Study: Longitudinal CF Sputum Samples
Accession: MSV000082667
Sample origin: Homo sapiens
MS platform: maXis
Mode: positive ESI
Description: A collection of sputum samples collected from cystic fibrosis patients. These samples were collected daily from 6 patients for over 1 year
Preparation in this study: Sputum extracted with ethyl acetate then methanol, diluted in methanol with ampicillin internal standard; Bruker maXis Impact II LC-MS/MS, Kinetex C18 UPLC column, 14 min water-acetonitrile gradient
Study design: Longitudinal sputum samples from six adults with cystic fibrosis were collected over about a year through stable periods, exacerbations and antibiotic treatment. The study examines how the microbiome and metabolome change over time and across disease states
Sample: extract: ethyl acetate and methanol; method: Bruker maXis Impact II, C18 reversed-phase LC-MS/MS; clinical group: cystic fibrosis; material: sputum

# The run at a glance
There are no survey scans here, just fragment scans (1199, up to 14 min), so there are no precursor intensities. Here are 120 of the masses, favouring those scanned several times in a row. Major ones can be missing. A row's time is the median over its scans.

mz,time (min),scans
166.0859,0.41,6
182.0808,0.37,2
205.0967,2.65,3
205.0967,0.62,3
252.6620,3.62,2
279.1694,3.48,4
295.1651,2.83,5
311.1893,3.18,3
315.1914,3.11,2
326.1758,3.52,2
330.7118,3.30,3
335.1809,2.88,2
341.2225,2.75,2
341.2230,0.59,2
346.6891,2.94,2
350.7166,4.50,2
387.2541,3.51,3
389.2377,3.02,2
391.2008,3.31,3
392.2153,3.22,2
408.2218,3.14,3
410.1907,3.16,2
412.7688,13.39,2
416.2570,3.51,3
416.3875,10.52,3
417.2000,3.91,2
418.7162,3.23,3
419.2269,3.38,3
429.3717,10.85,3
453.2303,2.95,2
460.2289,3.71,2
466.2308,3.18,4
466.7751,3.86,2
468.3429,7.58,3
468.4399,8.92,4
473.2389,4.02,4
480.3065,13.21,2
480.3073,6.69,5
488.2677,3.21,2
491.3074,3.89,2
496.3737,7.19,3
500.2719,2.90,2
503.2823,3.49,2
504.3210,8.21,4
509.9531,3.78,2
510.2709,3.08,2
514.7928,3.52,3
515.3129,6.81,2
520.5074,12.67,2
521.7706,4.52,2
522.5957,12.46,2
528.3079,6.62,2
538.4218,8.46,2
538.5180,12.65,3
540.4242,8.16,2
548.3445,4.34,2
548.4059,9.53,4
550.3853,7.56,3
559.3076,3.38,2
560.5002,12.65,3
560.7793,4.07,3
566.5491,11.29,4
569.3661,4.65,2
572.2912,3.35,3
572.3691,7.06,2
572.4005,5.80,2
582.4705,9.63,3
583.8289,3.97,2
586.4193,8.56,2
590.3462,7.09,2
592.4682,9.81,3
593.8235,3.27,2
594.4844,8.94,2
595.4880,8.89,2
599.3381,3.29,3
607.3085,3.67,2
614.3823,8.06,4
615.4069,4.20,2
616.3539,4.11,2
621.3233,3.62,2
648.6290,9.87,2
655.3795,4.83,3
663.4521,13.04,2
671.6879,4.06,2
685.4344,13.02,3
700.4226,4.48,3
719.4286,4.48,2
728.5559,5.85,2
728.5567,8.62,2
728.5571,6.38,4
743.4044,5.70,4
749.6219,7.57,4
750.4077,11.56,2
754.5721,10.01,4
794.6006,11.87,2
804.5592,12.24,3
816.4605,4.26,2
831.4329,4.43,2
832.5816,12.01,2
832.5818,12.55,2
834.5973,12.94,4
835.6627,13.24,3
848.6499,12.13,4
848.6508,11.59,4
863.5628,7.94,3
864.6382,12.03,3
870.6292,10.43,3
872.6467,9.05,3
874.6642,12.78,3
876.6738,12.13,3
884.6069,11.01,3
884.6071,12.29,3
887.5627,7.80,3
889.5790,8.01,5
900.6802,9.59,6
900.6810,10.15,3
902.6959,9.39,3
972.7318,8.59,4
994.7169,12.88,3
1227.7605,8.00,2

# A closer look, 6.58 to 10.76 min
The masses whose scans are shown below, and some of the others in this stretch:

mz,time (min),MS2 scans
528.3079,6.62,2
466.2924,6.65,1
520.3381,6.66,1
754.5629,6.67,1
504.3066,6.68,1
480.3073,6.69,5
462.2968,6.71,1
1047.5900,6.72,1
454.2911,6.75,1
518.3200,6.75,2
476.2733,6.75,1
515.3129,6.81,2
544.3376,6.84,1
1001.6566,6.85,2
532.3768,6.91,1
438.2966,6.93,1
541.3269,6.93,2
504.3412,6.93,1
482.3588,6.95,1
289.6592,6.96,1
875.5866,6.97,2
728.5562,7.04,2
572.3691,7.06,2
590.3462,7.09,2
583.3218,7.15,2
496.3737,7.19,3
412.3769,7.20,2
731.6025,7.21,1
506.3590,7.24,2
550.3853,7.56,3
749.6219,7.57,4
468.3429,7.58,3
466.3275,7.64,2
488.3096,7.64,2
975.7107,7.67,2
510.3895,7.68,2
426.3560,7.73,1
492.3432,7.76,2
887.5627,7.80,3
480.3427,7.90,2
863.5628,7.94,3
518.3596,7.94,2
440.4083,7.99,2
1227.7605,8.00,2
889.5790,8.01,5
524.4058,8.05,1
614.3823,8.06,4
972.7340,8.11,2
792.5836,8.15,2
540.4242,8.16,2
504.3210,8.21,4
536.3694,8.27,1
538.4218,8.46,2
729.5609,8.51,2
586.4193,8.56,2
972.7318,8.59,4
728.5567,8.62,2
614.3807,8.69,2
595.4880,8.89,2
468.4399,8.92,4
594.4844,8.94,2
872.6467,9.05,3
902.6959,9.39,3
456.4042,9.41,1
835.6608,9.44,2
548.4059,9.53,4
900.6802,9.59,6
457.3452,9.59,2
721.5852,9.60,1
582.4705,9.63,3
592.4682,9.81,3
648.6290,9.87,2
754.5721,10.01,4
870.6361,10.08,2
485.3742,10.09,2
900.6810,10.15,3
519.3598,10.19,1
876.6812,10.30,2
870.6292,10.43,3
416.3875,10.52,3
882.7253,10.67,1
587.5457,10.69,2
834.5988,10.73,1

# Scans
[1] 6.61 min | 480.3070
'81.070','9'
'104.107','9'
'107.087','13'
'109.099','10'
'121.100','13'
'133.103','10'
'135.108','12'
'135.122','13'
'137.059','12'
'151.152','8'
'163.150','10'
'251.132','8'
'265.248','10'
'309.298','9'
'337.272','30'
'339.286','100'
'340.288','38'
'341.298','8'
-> The ion is C23H47NO7P+.

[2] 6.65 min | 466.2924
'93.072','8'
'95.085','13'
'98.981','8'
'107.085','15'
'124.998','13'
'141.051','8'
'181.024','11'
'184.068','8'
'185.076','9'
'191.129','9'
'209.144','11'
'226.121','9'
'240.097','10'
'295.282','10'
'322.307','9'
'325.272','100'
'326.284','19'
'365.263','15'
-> The ion is C22H45NO7P+. Confidence 0.98.
Peaks:
- 95.085: C7H11+
- 107.085: C8H11+
- 226.121: C15H16NO+
- 325.272: C20H37O3+

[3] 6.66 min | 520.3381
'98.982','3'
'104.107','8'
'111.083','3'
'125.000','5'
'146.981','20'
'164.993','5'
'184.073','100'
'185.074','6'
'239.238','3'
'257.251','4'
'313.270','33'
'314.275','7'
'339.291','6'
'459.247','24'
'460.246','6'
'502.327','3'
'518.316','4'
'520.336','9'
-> Tentatively the lipid LPC 18:2 (C26H50NO7P, [M+H]+). A better scan would help confirm this. Confidence 0.69.
Peaks:
- 104.107: C5H14NO+
- 125.000: C2H6O4P+
- 520.336: C26H51NO7P+ precursor

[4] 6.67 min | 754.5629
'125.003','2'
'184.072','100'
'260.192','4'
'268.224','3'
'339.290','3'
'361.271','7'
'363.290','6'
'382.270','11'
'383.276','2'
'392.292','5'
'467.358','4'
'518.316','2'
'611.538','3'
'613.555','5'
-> Ion formula probably C43H79NO7P+. The selected precursor is its M+2 isotope peak. Confidence 0.88.

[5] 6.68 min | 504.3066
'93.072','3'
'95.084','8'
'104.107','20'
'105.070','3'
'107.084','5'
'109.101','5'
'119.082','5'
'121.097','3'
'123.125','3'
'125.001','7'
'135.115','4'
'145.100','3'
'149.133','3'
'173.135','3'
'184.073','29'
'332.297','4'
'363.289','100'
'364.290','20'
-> The ion is C25H47NO7P+. A better scan would help confirm this. Confidence 0.95.
Peaks:
- 104.107: C5H14NO+
- 109.101: C8H13+
- 363.289: C23H39O3+

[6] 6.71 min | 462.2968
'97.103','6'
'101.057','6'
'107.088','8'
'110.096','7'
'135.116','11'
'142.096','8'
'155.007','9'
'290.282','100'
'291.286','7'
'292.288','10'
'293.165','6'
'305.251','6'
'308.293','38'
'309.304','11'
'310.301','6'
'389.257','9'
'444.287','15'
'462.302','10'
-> Ion formula probably C23H45NO6P+.

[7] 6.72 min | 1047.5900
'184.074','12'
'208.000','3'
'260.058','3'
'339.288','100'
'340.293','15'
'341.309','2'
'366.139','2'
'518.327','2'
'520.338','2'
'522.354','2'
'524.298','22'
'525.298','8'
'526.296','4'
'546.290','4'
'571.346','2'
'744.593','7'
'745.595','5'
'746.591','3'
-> Ion formula probably C48H93N2O18P2+. Confidence 0.58.
Peaks:
- 339.288: C21H39O3+

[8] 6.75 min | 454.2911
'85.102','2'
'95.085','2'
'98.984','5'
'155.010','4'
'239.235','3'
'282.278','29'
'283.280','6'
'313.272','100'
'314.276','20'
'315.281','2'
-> Fragments are those of a lysophosphatidylethanolamine. Mass fits LPE 16:0, C21H44NO7P, as [M+H]+.
Peaks:
- 98.984: H4O4P+
- 282.278: C18H36NO+
- 313.272: C19H37O3+

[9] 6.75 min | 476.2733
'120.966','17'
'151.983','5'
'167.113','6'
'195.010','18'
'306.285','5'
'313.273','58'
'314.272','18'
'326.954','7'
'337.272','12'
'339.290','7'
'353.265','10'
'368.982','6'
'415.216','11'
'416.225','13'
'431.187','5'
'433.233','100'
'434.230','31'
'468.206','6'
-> Elutes with scan 8, and together they fit one molecule, C21H44NO7P, as [M+H]+ there and [M+Na]+ here. Likely the lipid LPE 16:0 (C21H44NO7P, [M+Na]+). Confidence 0.74.
Peaks:
- 313.273: C19H37O3+
- 353.265: C19H38NaO4+
- 433.233: C19H39NaO7P+

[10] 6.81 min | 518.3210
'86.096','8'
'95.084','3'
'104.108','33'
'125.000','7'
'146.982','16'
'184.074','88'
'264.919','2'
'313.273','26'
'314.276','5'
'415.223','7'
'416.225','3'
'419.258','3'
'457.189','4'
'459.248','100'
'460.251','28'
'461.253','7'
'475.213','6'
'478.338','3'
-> Tentatively the lipid LPC 16:0 (C24H50NO7P, [M+Na]+). A better scan would help confirm this. Confidence 0.61.
Peaks:
- 86.096: C5H12N+
- 104.108: C5H14NO+
- 146.982: C2H5NaO4P+
- 313.273: C19H37O3+
- 459.248: C21H41NaO7P+

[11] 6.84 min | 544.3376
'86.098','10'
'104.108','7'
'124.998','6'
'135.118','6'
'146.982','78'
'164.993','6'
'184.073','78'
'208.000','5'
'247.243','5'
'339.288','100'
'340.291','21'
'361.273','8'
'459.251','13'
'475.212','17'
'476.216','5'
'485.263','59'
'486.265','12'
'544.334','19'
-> Likely formula C26H52NO7P ([M+Na]+, ion C26H52NNaO7P+). Confidence 0.90.
Peaks:
- 104.108: C5H14NO+
- 146.982: C2H5NaO4P+
- 164.993: C2H7NaO5P+
- 361.273: C23H37O3+
- 485.263: C23H43NaO7P+
- 544.334: C26H52NNaO7P+ precursor

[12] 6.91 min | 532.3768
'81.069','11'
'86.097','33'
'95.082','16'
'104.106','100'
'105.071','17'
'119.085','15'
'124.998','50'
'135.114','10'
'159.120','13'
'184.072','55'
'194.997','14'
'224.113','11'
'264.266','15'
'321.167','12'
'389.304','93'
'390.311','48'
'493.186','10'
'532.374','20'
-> Ion formula probably C28H55NO6P+. A better scan would help confirm this. Confidence 0.77.
Peaks:
- 81.069: C6H9+
- 104.106: C5H14NO+
- 119.085: C9H11+
- 389.304: C25H41O3+
- 390.311: C21H45NO3P+
- 532.374: C28H55NO6P+ precursor

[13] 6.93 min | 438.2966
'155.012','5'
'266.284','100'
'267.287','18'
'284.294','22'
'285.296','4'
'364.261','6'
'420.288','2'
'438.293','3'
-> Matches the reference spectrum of LPE O-16:1: C21H44NO6P, ion [M+H]+.
Peaks:
- 266.284: C18H36N+
- 284.294: C18H38NO+
- 364.261: C18H39NO4P+
- 420.288: C21H43NO5P+
- 438.293: C21H45NO6P+ precursor

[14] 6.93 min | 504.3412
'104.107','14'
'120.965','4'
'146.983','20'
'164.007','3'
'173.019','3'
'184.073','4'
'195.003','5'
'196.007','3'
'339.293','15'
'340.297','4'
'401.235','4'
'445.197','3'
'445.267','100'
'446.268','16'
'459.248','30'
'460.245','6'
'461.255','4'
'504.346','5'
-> Tentatively the lipid LPC O-16:0 (C24H52NO6P, [M+Na]+). Confidence 0.61.
Peaks:
- 104.107: C5H14NO+
- 146.983: C4H4O4P+
- 195.003: C3H9NaO6P+
- 445.267: C21H43NaO6P+
- 504.346: C24H52NNaO6P+ precursor

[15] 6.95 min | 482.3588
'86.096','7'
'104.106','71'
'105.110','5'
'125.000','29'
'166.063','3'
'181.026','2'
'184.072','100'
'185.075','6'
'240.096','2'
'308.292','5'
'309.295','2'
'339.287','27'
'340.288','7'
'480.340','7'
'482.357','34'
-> Appears at about the same time as scan 14, and the two masses fit one molecule, C24H52NO6P, as [M+Na]+ there and [M+H]+ here. C24H52NO6P, [M+H]+: LPC O-16:0 or an isomer (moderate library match).
Peaks:
- 86.096: C5H12N+
- 104.106: C5H14NO+
- 125.000: C2H6O4P+
- 166.063: C5H13NO3P+
- 482.357: C24H53NO6P+ precursor

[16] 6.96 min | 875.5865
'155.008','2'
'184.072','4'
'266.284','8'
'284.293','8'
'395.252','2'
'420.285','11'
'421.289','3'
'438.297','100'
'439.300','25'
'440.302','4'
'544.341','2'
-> Elutes with scan 13, and together they fit one molecule, C21H44NO6P, as [M+H]+ there and [2M+H]+ here. Tentatively the lipid LPE O-16:1 (C21H44NO6P, [2M+H]+). Another ion of the same compound would help confirm this. Confidence 0.54.
Peaks:
- 266.284: C18H36N+
- 284.293: C18H38NO+
- 420.285: C21H43NO5P+
- 438.297: C21H45NO6P+

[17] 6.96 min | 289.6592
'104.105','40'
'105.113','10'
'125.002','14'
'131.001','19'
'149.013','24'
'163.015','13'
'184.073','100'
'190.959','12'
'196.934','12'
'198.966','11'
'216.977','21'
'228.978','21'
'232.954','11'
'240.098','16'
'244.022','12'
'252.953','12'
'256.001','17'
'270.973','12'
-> Formula: undetermined. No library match.

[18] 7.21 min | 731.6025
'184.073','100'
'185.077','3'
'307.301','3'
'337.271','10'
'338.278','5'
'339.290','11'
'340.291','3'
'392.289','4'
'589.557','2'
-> Fragments are those of a sphingomyelin. Mass fits SM 36:1;O2, C41H83N2O6P, as [M+H]+.
Peaks:
- 339.290: C21H39O3+

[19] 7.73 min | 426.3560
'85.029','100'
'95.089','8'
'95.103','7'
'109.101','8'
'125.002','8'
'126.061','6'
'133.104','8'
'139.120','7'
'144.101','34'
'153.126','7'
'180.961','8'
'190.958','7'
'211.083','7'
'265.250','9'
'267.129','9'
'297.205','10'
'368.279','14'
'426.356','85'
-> The ion is C25H48NO4+. Confidence 0.99.
Peaks:
- 85.029: C4H5O2+
- 109.101: C8H13+
- 144.101: C7H14NO2+
- 153.126: C10H17O+
- 297.205: C17H29O4+
- 368.279: C21H38NO4+
- 426.356: C25H48NO4+ precursor

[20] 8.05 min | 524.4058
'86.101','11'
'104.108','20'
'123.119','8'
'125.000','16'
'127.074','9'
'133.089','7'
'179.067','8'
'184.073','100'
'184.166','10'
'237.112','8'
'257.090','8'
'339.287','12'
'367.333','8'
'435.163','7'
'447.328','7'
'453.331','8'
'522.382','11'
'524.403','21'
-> Likely formula C27H58NO6P ([M+H]+, ion C27H59NO6P+). Confidence 0.98. Likely class: Glycerophospholipids.
Peaks:
- 104.108: C5H14NO+
- 125.000: C2H6O4P+
- 127.074: C7H11O2+
- 453.331: C23H50O6P+
- 524.403: C27H59NO6P+ precursor
Structure candidates for C27H58NO6P [M+H]+, most likely first:
- Edelfosine, CCCCCCCCCCCCCCCCCCOCC(COP(=O)([O-])OCC[N+](C)(C)C)OC, p=0.46
- PC(O-1:0/O-18:0), CCCCCCCCCCCCCCCCCCOC(COC)COP(=O)([O-])OCC[N+](C)(C)C, p=0.06
- none of these, p=0.48

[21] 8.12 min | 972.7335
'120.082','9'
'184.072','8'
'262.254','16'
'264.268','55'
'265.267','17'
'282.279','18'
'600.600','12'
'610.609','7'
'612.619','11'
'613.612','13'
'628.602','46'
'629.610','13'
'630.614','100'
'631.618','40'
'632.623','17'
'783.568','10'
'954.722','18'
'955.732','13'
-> Likely formula C54H101NO13 ([M+H]+, ion C54H102NO13+). Confidence 0.93.
Peaks:
- 264.268: C18H34N+
- 282.279: C18H36NO+
- 612.619: C43H80O+•
- 613.612: C39H81O4+
- 628.602: C42H78NO2+
- 629.610: C42H79NO2+•
- 630.614: C42H80NO2+
- 954.722: C54H100NO12+
- 955.732: C54H101NO12+•

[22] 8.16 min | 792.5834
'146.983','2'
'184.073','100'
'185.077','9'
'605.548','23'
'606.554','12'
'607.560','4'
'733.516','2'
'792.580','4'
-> Formula: undetermined. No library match. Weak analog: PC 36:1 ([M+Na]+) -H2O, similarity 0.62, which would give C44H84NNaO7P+.

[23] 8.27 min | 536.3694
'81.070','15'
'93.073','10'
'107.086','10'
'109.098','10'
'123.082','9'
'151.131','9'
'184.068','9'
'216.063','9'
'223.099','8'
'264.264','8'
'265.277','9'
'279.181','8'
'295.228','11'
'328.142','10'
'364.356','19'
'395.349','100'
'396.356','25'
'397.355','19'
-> The ion is C27H55NO7P+. Confidence 0.95.
Peaks:
- 81.070: C6H9+
- 107.086: C8H11+
- 216.063: C5H15NO6P+
- 364.356: C24H46NO+
- 395.349: C25H47O3+

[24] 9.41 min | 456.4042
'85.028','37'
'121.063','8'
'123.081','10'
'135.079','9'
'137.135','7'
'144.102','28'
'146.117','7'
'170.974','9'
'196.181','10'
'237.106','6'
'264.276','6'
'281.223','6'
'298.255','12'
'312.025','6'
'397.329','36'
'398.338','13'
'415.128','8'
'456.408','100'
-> [M+H]+ of CAR 20:0, C27H53NO4 (rule-based lipid annotation). Branching and the place of the chain on the backbone are not determined.
Peaks:
- 85.028: C4H5O2+
- 144.102: C7H14NO2+
- 146.117: C7H16NO2+
- 397.329: C24H45O4+
- 456.408: C27H54NO4+ precursor

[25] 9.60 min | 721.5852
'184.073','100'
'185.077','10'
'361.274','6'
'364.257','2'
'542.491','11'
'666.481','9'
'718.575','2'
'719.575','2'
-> Tentatively the lipid PC O-31:1 (C39H78NO7P, [M+NH4]+). Confidence 0.53.
Peaks:
- 542.491: C36H64NO2+

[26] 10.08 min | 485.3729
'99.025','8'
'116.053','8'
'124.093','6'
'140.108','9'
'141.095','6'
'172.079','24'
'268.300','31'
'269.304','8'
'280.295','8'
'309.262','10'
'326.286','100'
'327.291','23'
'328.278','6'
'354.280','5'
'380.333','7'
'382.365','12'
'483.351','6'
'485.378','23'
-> Likely formula C27H52N2O3S ([M+H]+, ion C27H53N2O3S+). Confidence 0.90. Likely class: Carboxylic acids and derivatives.
Peaks:
- 116.053: C5H10NS+
- 172.079: C8H14NOS+
- 268.300: C18H38N+
- 326.286: C20H40NS+
- 354.280: C21H40NOS+
- 380.333: C24H46NS+
- 485.378: C27H53N2O3S+ precursor

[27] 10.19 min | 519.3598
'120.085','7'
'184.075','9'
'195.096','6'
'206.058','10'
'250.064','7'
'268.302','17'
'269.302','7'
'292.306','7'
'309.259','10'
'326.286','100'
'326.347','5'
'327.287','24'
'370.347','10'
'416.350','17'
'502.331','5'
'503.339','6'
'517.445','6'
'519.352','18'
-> Likely formula C30H50N2O3S ([M+H]+, ion C30H51N2O3S+). Confidence 0.93. Likely class: Carboxylic acids and derivatives.
Peaks:
- 309.259: C20H37S+
- 326.286: C20H40NS+
- 370.347: C26H44N+
- 416.350: C27H46NO2+
Structure candidates for C30H50N2O3S [M+H]+, most likely first:
- CCCCCCCCC=CCCCCCCCCNC(CS)C(=O)NC(Cc1ccccc1)C(=O)O (in silico), p=0.13
- CCCCCCCCCCCCCCCCCC1NC(C(=O)NC(Cc2ccccc2)C(=O)O)CS1 (in silico), p=0.07
- none of these, p=0.80

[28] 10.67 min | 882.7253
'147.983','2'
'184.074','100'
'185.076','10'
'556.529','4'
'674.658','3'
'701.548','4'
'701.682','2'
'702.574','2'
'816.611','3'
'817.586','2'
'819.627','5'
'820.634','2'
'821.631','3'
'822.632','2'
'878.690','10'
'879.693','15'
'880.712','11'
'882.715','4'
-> Lipid: PC O-44:3 (C52H100NO7P, [M+H]+).
Peaks:
- 701.548: C40H78O7P+

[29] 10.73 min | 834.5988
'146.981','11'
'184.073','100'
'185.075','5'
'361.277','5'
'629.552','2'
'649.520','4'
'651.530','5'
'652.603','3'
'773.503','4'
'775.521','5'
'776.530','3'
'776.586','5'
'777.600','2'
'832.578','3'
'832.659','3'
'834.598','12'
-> Likely formula C48H84NO8P ([M+H]+, ion C48H85NO8P+). Confidence 0.92. Likely class: Glycerophospholipids.

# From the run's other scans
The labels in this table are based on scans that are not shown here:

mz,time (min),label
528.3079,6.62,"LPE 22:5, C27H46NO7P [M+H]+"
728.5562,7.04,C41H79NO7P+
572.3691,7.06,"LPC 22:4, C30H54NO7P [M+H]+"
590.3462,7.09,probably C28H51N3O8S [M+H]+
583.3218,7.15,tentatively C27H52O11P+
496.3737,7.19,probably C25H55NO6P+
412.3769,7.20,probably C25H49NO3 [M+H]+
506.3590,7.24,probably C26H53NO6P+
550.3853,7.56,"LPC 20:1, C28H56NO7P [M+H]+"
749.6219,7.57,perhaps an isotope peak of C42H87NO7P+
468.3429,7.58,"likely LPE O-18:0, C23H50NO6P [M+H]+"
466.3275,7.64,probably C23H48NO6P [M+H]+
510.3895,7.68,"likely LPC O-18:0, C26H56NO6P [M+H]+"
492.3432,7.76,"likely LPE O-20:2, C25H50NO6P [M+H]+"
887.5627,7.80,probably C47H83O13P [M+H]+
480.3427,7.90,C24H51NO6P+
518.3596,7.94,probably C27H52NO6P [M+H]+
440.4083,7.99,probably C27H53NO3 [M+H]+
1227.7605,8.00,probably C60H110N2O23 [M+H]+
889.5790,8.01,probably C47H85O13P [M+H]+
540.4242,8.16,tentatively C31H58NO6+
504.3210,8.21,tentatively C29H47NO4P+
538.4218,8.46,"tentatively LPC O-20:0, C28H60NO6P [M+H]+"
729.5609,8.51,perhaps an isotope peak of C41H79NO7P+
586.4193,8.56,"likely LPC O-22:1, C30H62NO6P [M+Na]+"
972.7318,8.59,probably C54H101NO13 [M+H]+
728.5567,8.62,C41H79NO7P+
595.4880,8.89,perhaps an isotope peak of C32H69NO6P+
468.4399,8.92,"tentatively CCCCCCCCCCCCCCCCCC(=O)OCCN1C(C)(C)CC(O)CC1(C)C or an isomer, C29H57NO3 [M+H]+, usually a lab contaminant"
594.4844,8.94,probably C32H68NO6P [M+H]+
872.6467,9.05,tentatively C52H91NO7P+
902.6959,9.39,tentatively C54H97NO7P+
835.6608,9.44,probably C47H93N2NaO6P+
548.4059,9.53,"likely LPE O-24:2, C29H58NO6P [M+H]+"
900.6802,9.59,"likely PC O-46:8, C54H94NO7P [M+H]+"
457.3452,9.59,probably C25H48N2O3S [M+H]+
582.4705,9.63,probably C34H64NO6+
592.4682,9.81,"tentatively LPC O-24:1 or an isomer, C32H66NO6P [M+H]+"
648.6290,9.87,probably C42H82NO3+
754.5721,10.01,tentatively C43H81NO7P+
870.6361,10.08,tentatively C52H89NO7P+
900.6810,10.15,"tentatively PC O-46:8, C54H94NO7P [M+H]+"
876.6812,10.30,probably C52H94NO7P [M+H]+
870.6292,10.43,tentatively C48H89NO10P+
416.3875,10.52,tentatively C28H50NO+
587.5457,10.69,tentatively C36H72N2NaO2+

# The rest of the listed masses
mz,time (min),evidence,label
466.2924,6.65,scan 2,C22H45NO7P+
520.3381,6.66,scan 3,"tentatively LPC 18:2, C26H50NO7P [M+H]+"
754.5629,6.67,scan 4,perhaps an isotope peak of C43H79NO7P+
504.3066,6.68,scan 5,probably C25H47NO7P+
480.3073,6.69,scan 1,probably C23H47NO7P+
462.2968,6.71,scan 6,tentatively C23H45NO6P+
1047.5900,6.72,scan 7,tentatively C48H93N2O18P2+
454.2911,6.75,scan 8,"LPE 16:0, C21H44NO7P [M+H]+"
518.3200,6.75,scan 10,"tentatively LPC 16:0, C24H50NO7P [M+Na]+"
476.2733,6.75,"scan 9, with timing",probably [M+Na]+ of the molecule that gives 454.2911 (LPE 16:0)
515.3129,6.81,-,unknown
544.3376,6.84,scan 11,probably C26H52NO7P [M+Na]+
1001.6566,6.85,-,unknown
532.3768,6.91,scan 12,tentatively C28H55NO6P+
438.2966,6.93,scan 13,"putatively LPE O-16:1, C21H44NO6P [M+H]+"
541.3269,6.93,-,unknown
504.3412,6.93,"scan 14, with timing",probably [M+Na]+ of the molecule that gives 482.3588 (tentatively LPC O-16:0 or an isomer)
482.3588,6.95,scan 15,"tentatively LPC O-16:0 or an isomer, C24H52NO6P [M+H]+"
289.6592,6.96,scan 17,unknown
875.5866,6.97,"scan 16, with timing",probably [2M+H]+ of the molecule that gives 438.2966 (putatively LPE O-16:1)
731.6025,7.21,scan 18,"SM 36:1;O2, C41H83N2O6P [M+H]+"
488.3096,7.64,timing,probably [M+Na]+ of the molecule that gives 466.3275 (C23H48NO6P)
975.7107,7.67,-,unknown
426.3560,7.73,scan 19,C25H48NO4+
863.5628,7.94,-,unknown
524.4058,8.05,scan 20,probably C27H58NO6P [M+H]+
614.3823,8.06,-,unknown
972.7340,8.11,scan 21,probably C54H101NO13 [M+H]+
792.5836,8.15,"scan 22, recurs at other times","unknown (perhaps background, or a peak's tail)"
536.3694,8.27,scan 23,C27H55NO7P+
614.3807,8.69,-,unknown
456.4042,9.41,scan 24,"CAR 20:0, C27H53NO4 [M+H]+"
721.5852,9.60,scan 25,"tentatively PC O-31:1, C39H78NO7P [M+NH4]+"
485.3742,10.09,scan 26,probably C27H52N2O3S [M+H]+
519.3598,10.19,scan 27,probably C30H50N2O3S [M+H]+
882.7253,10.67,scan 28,"PC O-44:3, C52H100NO7P [M+H]+"
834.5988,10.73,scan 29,probably C48H84NO8P [M+H]+

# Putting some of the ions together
- At 6.75 min, 2 masses probably come from one molecule, LPE 16:0 (C21H44NO7P): 454.2911 [M+H]+ and 476.2733 [M+Na]+.
- At 6.93 min, 2 masses probably come from one molecule, putatively LPE O-16:1 (C21H44NO6P): 438.2966 [M+H]+ and 875.5866 [2M+H]+.
- At 6.95 min, 2 masses probably come from one molecule, tentatively LPC O-16:0 or an isomer (C24H52NO6P): 482.3588 [M+H]+ and 504.3412 [M+Na]+.
- At 7.64 min, 2 masses probably come from one molecule, C23H48NO6P: 466.3275 [M+H]+ and 488.3096 [M+Na]+.